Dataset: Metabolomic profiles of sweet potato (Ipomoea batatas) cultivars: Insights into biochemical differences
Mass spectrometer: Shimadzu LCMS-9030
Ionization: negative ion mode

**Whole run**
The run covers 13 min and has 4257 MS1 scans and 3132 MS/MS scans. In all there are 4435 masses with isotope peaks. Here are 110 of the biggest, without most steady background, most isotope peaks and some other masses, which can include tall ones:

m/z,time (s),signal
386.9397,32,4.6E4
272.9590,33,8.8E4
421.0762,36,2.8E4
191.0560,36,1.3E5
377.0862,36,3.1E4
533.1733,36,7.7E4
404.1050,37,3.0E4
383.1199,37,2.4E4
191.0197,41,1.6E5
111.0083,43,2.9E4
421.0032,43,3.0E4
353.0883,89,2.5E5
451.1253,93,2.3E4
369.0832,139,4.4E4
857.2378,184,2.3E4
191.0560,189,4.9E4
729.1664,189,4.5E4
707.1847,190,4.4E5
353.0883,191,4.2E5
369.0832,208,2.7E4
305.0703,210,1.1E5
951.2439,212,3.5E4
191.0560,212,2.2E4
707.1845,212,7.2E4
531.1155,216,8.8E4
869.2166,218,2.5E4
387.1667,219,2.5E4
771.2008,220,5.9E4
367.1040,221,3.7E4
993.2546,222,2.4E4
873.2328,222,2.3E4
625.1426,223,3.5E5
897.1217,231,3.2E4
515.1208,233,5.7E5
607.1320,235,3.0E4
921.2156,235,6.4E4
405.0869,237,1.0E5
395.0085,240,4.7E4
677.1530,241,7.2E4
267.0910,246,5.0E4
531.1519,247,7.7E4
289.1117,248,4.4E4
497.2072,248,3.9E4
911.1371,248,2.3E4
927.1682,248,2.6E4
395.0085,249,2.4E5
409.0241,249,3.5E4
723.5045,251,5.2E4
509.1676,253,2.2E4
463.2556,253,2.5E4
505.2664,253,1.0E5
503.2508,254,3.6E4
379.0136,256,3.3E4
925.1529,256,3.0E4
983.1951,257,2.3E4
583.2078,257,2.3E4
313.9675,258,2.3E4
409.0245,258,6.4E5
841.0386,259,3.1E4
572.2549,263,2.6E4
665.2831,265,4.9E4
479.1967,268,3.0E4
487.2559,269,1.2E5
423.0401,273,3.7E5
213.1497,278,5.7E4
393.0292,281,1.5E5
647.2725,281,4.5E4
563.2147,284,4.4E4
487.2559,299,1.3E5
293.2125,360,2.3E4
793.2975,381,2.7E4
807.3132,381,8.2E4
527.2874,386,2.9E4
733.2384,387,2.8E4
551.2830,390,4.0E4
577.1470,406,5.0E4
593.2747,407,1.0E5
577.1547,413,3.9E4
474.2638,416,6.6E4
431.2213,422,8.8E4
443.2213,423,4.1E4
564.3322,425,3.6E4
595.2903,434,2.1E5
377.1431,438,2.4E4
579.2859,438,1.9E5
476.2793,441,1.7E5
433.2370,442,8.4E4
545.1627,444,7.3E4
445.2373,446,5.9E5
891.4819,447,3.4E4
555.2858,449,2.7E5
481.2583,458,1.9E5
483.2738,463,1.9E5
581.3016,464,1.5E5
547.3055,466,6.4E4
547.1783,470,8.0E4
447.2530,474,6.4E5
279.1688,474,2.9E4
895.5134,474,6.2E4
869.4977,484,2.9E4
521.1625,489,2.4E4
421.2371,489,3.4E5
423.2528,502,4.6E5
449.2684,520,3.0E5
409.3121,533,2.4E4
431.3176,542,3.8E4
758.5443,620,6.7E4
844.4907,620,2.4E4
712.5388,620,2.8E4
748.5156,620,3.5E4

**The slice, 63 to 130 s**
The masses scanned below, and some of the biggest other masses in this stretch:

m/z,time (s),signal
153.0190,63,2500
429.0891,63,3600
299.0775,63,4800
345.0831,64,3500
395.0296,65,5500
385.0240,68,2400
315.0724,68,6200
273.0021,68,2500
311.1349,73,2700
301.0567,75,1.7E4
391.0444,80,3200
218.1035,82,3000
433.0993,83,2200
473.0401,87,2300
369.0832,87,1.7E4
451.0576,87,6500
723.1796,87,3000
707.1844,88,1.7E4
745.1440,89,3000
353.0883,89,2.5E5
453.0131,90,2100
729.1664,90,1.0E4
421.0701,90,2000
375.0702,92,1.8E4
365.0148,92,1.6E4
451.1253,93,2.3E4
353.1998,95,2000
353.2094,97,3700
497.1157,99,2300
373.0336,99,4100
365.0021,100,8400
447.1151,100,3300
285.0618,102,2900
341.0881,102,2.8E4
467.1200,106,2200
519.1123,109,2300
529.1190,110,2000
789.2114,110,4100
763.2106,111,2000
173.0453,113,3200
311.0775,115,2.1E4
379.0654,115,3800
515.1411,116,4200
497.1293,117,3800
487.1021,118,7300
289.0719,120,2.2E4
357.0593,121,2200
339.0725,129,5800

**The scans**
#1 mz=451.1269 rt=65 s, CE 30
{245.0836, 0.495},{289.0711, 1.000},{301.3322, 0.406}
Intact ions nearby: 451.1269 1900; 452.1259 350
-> [M-H]- of C21H24O11; a weak lead is Catechin 7-O-glucopyranoside, OCC1OC(Oc2cc(O)c3c(c2)OC(c2ccc(O)c(O)c2)C(O)C3)C(O)C(O)C1O or something close to it. Class: Flavonoids. This scan alone may not settle the call.
Possible structures for C21H24O11 [M-H]- (probability): Catechin 7-O-glucopyranoside, OCC1OC(Oc2cc(O)c3c(c2)OC(c2ccc(O)c(O)c2)C(O)C3)C(O)C(O)C1O, p=0.38; Catechin-5-O-glucoside, OCC1OC(Oc2cc(O)cc3c2CC(O)C(c2ccc(O)c(O)c2)O3)C(O)C(O)C1O, p=0.12; Catechin 4'-O-glucopyranoside, OCC1OC(Oc2ccc(C3Oc4cc(O)cc(O)c4CC3O)cc2O)C(O)C(O)C1O, p=0.04; Catechin 3'-glucoside, OCC1OC(Oc2cc(C3Oc4cc(O)cc(O)c4CC3O)ccc2O)C(O)C(O)C1O, p=0.03; OCC1OC(CO)(OC2Cc3c(O)cc(O)cc3OC2c2ccc(O)c(O)c2)C(O)C1O, p=0.03; other, p=0.40
Fragment ions: 289.0711 C15H13O6-

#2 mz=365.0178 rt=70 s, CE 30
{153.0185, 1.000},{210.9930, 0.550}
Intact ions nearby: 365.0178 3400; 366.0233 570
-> Composition C12H13O11S-; not identified further.
Fragment ions: 153.0185 C7H5O4-

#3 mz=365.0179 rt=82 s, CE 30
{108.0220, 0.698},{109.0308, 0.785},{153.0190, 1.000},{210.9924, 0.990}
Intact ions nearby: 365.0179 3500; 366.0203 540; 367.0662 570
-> Composition C12H13O11S-; not identified further. This scan alone may not settle the call.
Fragment ions: 108.0220 C6H4O2-•; 153.0190 C7H5O4-; 210.9924 C5H7O7S-

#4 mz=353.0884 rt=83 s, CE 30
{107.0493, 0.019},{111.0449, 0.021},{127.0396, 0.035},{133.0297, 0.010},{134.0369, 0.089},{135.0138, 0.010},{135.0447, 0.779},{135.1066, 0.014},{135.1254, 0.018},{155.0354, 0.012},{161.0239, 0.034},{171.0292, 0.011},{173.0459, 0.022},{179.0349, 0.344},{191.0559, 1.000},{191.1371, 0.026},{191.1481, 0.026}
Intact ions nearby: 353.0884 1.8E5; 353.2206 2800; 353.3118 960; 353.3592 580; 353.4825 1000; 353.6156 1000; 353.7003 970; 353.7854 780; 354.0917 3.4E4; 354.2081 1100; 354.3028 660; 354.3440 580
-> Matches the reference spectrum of Chlorogenic Acid. Formula C16H18O9, ion [M-H]-, structure O=C(C=Cc1ccc(O)c(O)c1)OC1CC(O)(C(=O)O)CC(O)C1O.
Fragment ions: 107.0493 C7H7O-; 111.0449 C6H7O2-; 127.0396 C6H7O3-; 133.0297 C8H5O2- from *C=Cc1ccc(O)c(O)c1; 135.0447 C8H7O2- from *C=Cc1ccc(O)c(O)c1; 155.0354 C7H7O4-; 161.0239 C9H5O3- from *C(=O)C=Cc1ccc(O)c(O)c1; 171.0292 C7H7O5-; 173.0459 C7H9O5- from *C1CC(O)(C(=O)O)CC(O)C1O; 179.0349 C9H7O4- caffeate; 191.0559 C7H11O6- quinate

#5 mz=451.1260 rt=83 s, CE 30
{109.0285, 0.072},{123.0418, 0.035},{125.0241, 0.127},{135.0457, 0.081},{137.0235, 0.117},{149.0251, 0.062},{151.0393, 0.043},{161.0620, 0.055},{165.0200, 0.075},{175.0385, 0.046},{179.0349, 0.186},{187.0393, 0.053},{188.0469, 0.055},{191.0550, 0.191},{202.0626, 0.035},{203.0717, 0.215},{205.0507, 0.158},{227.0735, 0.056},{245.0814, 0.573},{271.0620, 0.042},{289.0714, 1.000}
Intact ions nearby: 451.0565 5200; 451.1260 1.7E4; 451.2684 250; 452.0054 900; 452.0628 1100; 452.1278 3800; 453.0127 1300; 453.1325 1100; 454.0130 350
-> Ion C21H23O11-, likely [M-H]- of C21H24O11; structure open. Class: Flavonoids.
Possible structures for C21H24O11 [M-H]- (probability): Catechin 7-O-glucopyranoside, OCC1OC(Oc2cc(O)c3c(c2)OC(c2ccc(O)c(O)c2)C(O)C3)C(O)C(O)C1O, p=0.42; Catechin-5-O-glucoside, OCC1OC(Oc2cc(O)cc3c2CC(O)C(c2ccc(O)c(O)c2)O3)C(O)C(O)C1O, p=0.13; Catechin 4'-O-glucopyranoside, OCC1OC(Oc2ccc(C3Oc4cc(O)cc(O)c4CC3O)cc2O)C(O)C(O)C1O, p=0.05; Catechin 3'-glucoside, OCC1OC(Oc2cc(C3Oc4cc(O)cc(O)c4CC3O)ccc2O)C(O)C(O)C1O, p=0.04; OCC1OC(CO)(OC2Cc3c(O)cc(O)cc3OC2c2ccc(O)c(O)c2)C(O)C1O, p=0.03; other, p=0.33
Fragment ions: 109.0285 C6H5O2-; 125.0241 C6H5O3-; 135.0457 C8H7O2-; 137.0235 C7H5O3-; 149.0251 C8H5O3-; 151.0393 C8H7O3-; 165.0200 C8H5O4-; 179.0349 C9H7O4-; 187.0393 C11H7O3-; 191.0550 C7H11O6-; 203.0717 C12H11O3-; 205.0507 C11H9O4-; 245.0814 C14H13O4-; 271.0620 C15H11O5-; 289.0714 C15H13O6-

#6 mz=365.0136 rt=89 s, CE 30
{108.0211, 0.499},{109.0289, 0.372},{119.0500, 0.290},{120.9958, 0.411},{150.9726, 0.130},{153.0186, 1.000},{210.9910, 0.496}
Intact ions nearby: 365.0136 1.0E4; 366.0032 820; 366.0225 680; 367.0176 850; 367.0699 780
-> Tentative formulas, best first: C13H15Cl2N2O4S- 0.23.

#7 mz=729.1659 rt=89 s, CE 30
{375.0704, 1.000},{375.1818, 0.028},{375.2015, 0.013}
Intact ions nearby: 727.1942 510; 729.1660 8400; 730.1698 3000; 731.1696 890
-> Elutes with scan 4, and together they fit one molecule, C16H18O9, as [M-H]- there and [2M+Na-2H]- here. That would make the ion C32H34NaO18-.

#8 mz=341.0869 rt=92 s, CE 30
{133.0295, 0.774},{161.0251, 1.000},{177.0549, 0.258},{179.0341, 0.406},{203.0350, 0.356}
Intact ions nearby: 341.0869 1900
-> Likely Caffeic acid hexoside, O=C(C=Cc1ccc(O)c(O)c1)OC1OC(CO)C(O)C(O)C1O or a close isomer (C15H18O9, [M-H]-). Class: Cinnamic acids and derivatives.
Possible structures for C15H18O9 [M-H]- (probability): Caffeic acid hexoside, O=C(C=Cc1ccc(O)c(O)c1)OC1OC(CO)C(O)C(O)C1O, p=0.22; O=C(C=Cc1ccc(O)c(O)c1)OC1C(O)OC(CO)C(O)C1O, p=0.10; other, p=0.68
Fragment ions: 133.0295 C8H5O2-; 161.0251 C9H5O3-; 177.0549 C10H9O3-; 179.0341 C9H7O4-; 203.0350 C11H7O4-

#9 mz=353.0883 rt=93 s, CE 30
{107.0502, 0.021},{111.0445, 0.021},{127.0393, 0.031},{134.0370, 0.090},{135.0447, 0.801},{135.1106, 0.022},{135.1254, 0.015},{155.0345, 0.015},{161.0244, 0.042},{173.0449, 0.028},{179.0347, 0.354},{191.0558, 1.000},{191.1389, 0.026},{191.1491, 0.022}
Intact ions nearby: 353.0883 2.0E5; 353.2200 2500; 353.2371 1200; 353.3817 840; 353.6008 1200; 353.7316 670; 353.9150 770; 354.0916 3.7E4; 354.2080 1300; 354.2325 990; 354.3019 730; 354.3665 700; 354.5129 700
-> Level 2: Chlorogenic Acid | C16H18O9 | [M-H]- | O=C(C=Cc1ccc(O)c(O)c1)OC1CC(O)(C(=O)O)CC(O)C1O.
Fragment ions: 107.0502 C7H7O-; 111.0445 C6H7O2-; 127.0393 C6H7O3-; 135.0447 C8H7O2- from *C=Cc1ccc(O)c(O)c1; 155.0345 C7H7O4-; 161.0244 C9H5O3- from *C(=O)C=Cc1ccc(O)c(O)c1; 173.0449 C7H9O5- from *C1CC(O)(C(=O)O)CC(O)C1O; 179.0347 C9H7O4- caffeate; 191.0558 C7H11O6- quinate

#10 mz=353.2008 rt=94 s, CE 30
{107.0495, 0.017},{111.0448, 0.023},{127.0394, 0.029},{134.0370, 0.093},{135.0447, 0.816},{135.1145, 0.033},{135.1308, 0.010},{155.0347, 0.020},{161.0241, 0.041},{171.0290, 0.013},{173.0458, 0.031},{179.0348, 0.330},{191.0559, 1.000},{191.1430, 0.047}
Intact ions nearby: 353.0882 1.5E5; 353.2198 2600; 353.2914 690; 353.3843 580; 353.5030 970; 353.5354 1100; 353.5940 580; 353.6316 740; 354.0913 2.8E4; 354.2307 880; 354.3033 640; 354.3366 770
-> Tentative formulas, best first: C16H33O6S- 0.47. The spectrum may be mixed.

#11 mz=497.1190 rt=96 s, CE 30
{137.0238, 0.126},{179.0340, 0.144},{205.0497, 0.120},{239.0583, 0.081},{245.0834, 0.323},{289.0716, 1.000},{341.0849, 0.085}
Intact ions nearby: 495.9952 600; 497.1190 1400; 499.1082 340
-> Tentative formulas, best first: C17H26N2O13P- 0.18.

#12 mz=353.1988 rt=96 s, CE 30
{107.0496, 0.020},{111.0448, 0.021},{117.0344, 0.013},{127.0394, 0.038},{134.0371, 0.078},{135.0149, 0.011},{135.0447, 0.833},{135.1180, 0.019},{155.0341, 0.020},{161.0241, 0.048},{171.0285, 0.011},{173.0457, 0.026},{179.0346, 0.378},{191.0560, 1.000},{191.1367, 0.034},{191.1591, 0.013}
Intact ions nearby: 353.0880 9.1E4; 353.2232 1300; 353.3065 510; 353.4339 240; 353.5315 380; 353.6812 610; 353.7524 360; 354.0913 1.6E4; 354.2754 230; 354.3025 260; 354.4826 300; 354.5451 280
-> Tentative formulas, best first: C19H29O6- 0.60. If right, neutral C19H30O6, [M-H]-. Assuming C19H29O6-: assigned product ions: 191.0560 C7H11O6-, 179.0346 C9H7O4-, 161.0241 C9H5O3-, 135.0447 C8H7O2-. The spectrum may be mixed.

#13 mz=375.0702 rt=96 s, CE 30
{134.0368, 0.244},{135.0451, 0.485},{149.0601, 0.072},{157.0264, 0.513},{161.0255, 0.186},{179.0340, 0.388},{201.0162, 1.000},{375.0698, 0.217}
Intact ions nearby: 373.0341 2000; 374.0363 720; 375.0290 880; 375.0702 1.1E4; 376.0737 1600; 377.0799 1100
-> This mass peaks at the same time as that of scan 4, and together they fit one molecule, C16H18O9, as [M-H]- there and [M+Na-2H]- here. Likely Chlorogenic Acid, O=C(C=Cc1ccc(O)c(O)c1)OC1CC(O)(C(=O)O)CC(O)C1O or a close isomer (C16H18O9, [M+Na-2H]-). Another ion of the same compound would help confirm this.
Fragment ions: 134.0368 C8H6O2-•; 135.0451 C8H7O2-; 149.0601 C9H9O2-; 157.0264 C8H6NaO2-; 179.0340 C9H7O4-; 201.0162 C9H6NaO4-; 375.0698 C16H16NaO9- (precursor)

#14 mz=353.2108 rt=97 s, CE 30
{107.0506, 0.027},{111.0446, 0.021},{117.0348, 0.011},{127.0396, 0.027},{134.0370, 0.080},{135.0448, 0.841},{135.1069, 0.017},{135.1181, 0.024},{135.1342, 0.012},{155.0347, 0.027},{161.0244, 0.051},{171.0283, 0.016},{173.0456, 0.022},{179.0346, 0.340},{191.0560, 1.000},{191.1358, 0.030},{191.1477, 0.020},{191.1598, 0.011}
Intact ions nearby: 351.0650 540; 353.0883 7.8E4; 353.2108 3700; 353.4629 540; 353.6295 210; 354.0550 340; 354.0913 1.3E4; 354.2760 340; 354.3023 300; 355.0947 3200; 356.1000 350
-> Tentative formulas, best first: C16H34O6P- 0.89. If right, neutral C16H35O6P, [M-H]-. The spectrum may be mixed.

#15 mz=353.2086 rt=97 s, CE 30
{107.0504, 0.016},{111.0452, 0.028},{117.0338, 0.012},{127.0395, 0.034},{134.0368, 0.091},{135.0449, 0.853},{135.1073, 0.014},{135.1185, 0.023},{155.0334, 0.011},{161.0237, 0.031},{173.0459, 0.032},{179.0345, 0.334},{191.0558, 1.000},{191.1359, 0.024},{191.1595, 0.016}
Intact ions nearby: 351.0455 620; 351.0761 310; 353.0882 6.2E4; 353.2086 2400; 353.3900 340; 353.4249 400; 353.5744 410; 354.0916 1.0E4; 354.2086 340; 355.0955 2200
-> Tentative formulas, best first: C16H34O6P- 0.27. The spectrum may be mixed.

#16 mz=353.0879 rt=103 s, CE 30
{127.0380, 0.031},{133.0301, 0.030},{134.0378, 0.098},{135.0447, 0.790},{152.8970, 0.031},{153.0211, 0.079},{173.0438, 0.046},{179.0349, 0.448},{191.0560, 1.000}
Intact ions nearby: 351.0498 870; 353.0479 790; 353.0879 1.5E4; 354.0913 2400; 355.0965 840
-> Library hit: Chlorogenic Acid; C16H18O9; [M-H]-; O=C(C=Cc1ccc(O)c(O)c1)OC1CC(O)(C(=O)O)CC(O)C1O. Alternative with the same formula: Cryptochlorogenic acid (O=C(C=Cc1ccc(O)c(O)c1)OC1C(O)CC(O)(C(=O)O)CC1O). (Organooxygen compounds).
Fragment ions: 133.0301 C8H5O2-; 135.0447 C8H7O2-; 179.0349 C9H7O4-; 191.0560 C7H11O6-

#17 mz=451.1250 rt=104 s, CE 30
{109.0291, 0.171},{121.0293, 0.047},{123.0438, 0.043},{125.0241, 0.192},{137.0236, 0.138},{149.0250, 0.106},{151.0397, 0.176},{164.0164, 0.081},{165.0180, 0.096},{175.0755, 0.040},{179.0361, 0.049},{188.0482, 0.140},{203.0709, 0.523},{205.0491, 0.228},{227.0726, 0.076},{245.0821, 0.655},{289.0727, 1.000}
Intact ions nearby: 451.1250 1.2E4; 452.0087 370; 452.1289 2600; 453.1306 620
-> [M-H]- of C21H24O11; a weak lead is Catechin 7-O-glucopyranoside, OCC1OC(Oc2cc(O)c3c(c2)OC(c2ccc(O)c(O)c2)C(O)C3)C(O)C(O)C1O or something close to it. Class: Flavonoids.
Possible structures for C21H24O11 [M-H]- (probability): Catechin 7-O-glucopyranoside, OCC1OC(Oc2cc(O)c3c(c2)OC(c2ccc(O)c(O)c2)C(O)C3)C(O)C(O)C1O, p=0.42; Catechin-5-O-glucoside, OCC1OC(Oc2cc(O)cc3c2CC(O)C(c2ccc(O)c(O)c2)O3)C(O)C(O)C1O, p=0.13; Catechin 4'-O-glucopyranoside, OCC1OC(Oc2ccc(C3Oc4cc(O)cc(O)c4CC3O)cc2O)C(O)C(O)C1O, p=0.05; Catechin 3'-glucoside, OCC1OC(Oc2cc(C3Oc4cc(O)cc(O)c4CC3O)ccc2O)C(O)C(O)C1O, p=0.04; OCC1OC(CO)(OC2Cc3c(O)cc(O)cc3OC2c2ccc(O)c(O)c2)C(O)C1O, p=0.03; other, p=0.33
Fragment ions: 109.0291 C6H5O2-; 121.0293 C7H5O2-; 125.0241 C6H5O3-; 137.0236 C7H5O3-; 149.0250 C8H5O3-; 151.0397 C8H7O3-; 188.0482 C11H8O3-•; 203.0709 C12H11O3-; 245.0821 C14H13O4-; 289.0727 C15H13O6-

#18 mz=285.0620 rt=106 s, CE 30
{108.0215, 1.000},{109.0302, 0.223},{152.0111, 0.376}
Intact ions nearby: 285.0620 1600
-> [M-H]- of C12H14O8; a weak lead is O=C(O)c1cc(OC2OCC(O)C(O)C2O)ccc1O or something close to it. Class: Organooxygen compounds.
Possible structures for C12H14O8 [M-H]- (probability): O=C(O)c1cc(OC2OCC(O)C(O)C2O)ccc1O, p=0.41; 2,3-dihydroxybenzoic acid, O=C(O)c1cccc(OC2OCC(O)C(O)C2O)c1O, p=0.04; other, p=0.55
Fragment ions: 108.0215 C6H4O2-•; 109.0302 C6H5O2-; 152.0111 C7H4O4-•

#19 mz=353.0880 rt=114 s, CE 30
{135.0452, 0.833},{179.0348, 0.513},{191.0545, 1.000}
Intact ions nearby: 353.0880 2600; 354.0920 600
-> [M-H]- of C16H18O9, probably Chlorogenic Acid, O=C(C=Cc1ccc(O)c(O)c1)OC1CC(O)(C(=O)O)CC(O)C1O. Class: Cinnamic acids and derivatives.
Possible structures for C16H18O9 [M-H]- (probability): Chlorogenic Acid, O=C(C=Cc1ccc(O)c(O)c1)OC1CC(O)(C(=O)O)CC(O)C1O, p=0.86; Cryptochlorogenic acid, O=C(C=Cc1ccc(O)c(O)c1)OC1C(O)CC(O)(C(=O)O)CC1O, p=0.04; other, p=0.10
Fragment ions: 135.0452 C8H7O2- from *C=Cc1ccc(O)c(O)c1; 179.0348 C9H7O4- caffeate

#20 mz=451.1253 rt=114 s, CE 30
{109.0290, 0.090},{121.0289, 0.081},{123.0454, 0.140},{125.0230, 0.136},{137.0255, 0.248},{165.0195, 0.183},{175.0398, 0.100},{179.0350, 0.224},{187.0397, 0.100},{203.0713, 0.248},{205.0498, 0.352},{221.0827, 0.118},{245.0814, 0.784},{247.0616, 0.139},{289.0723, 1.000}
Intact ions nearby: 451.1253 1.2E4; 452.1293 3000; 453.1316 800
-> [M-H]- of C21H24O11; a weak lead is Catechin 7-O-glucopyranoside, OCC1OC(Oc2cc(O)c3c(c2)OC(c2ccc(O)c(O)c2)C(O)C3)C(O)C(O)C1O or something close to it. Class: Flavonoids.
Possible structures for C21H24O11 [M-H]- (probability): Catechin 7-O-glucopyranoside, OCC1OC(Oc2cc(O)c3c(c2)OC(c2ccc(O)c(O)c2)C(O)C3)C(O)C(O)C1O, p=0.42; Catechin-5-O-glucoside, OCC1OC(Oc2cc(O)cc3c2CC(O)C(c2ccc(O)c(O)c2)O3)C(O)C(O)C1O, p=0.13; Catechin 4'-O-glucopyranoside, OCC1OC(Oc2ccc(C3Oc4cc(O)cc(O)c4CC3O)cc2O)C(O)C(O)C1O, p=0.05; Catechin 3'-glucoside, OCC1OC(Oc2cc(C3Oc4cc(O)cc(O)c4CC3O)ccc2O)C(O)C(O)C1O, p=0.04; OCC1OC(CO)(OC2Cc3c(O)cc(O)cc3OC2c2ccc(O)c(O)c2)C(O)C1O, p=0.03; other, p=0.33
Fragment ions: 109.0290 C6H5O2-; 121.0289 C7H5O2-; 123.0454 C7H7O2-; 165.0195 C8H5O4-; 175.0398 C10H7O3-; 179.0350 C9H7O4-; 187.0397 C11H7O3-; 203.0713 C12H11O3-; 205.0498 C11H9O4-; 221.0827 C12H13O4-; 245.0814 C14H13O4-; 247.0616 C13H11O5-; 289.0723 C15H13O6-

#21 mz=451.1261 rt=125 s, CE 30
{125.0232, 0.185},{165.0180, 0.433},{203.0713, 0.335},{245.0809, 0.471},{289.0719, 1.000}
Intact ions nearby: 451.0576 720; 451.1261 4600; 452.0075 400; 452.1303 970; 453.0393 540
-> Ion C21H23O11-, likely [M-H]- of C21H24O11; structure open. Class: Flavonoids.
Possible structures for C21H24O11 [M-H]- (probability): Catechin 7-O-glucopyranoside, OCC1OC(Oc2cc(O)c3c(c2)OC(c2ccc(O)c(O)c2)C(O)C3)C(O)C(O)C1O, p=0.21; Catechin-5-O-glucoside, OCC1OC(Oc2cc(O)cc3c2CC(O)C(c2ccc(O)c(O)c2)O3)C(O)C(O)C1O, p=0.08; Catechin 4'-O-glucopyranoside, OCC1OC(Oc2ccc(C3Oc4cc(O)cc(O)c4CC3O)cc2O)C(O)C(O)C1O, p=0.06; Catechin 3'-glucoside, OCC1OC(Oc2cc(C3Oc4cc(O)cc(O)c4CC3O)ccc2O)C(O)C(O)C1O, p=0.04; OCC1OC(Oc2cc(O)c3c(c2)OC(c2cc(O)cc(O)c2)C(O)C3)C(O)C(O)C1O, p=0.03; other, p=0.58
Fragment ions: 203.0713 C12H11O3-; 245.0809 C14H13O4-; 289.0719 C15H13O6-

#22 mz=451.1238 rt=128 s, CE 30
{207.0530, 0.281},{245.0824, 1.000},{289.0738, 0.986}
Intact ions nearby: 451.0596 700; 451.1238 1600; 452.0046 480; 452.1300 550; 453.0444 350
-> Composition C21H23O11-; not identified further. This scan alone may not settle the call.

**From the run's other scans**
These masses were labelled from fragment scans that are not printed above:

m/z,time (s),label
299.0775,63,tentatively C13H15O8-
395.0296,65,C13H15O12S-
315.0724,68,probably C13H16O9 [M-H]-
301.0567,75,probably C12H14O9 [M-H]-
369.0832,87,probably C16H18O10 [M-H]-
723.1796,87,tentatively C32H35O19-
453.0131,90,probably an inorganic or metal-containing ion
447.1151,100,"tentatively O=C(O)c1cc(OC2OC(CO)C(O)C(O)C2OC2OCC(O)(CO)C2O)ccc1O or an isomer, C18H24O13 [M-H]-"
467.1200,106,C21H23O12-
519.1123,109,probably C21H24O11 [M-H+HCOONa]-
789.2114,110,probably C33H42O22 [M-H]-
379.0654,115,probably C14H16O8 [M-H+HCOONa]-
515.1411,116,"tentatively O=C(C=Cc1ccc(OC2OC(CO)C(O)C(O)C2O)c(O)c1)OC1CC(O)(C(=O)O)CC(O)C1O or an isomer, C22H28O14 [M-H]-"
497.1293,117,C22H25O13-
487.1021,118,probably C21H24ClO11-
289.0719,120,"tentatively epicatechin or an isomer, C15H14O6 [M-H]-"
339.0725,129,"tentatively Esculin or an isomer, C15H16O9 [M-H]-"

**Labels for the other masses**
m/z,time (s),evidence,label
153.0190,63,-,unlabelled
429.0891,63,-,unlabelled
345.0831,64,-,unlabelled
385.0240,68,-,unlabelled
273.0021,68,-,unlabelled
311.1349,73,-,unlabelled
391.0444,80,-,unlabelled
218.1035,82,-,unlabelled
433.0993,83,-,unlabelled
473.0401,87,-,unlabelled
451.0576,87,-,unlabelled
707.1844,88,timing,probably [2M-H]- of the molecule that gives 353.0883 (putatively Chlorogenic Acid)
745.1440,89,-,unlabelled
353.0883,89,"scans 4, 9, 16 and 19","putatively Chlorogenic Acid, C16H18O9 [M-H]-"
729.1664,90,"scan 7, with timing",probably [2M+Na-2H]- of the molecule that gives 353.0883 (putatively Chlorogenic Acid)
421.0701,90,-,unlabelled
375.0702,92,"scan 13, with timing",probably [M+Na-2H]- of the molecule that gives 353.0883 (putatively Chlorogenic Acid)
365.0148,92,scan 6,unlabelled
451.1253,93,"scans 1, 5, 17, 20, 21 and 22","tentatively Catechin 7-O-glucopyranoside or an isomer, C21H24O11 [M-H]-"
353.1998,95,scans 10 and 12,unlabelled
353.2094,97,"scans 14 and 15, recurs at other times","unlabelled (perhaps background, or a peak's tail)"
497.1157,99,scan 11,unlabelled
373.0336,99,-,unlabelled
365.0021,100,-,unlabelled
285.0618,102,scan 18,"tentatively O=C(O)c1cc(OC2OCC(O)C(O)C2O)ccc1O or an isomer, C12H14O8 [M-H]-"
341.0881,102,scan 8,"likely Caffeic acid hexoside or an isomer, C15H18O9 [M-H]-"
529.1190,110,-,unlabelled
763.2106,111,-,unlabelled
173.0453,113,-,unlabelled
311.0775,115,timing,probably [M-H]- of the molecule that gives 379.0654 (C14H16O8)
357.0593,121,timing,probably [M-H+HCOONa]- of the molecule that gives 289.0719 (tentatively epicatechin or an isomer)

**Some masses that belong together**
- At 89 s, 4 masses probably come from one molecule, putatively Chlorogenic Acid (C16H18O9): 353.0883 [M-H]-, 375.0702 [M+Na-2H]-, 707.1844 [2M-H]- and 729.1664 [2M+Na-2H]-.
- At 115 s, 2 masses probably come from one molecule, C14H16O8: 379.0654 [M-H+HCOONa]- and 311.0775 [M-H]-.
- At 120 s, 2 masses probably come from one molecule, tentatively epicatechin or an isomer (C15H14O6): 289.0719 [M-H]- and 357.0593 [M-H+HCOONa]-.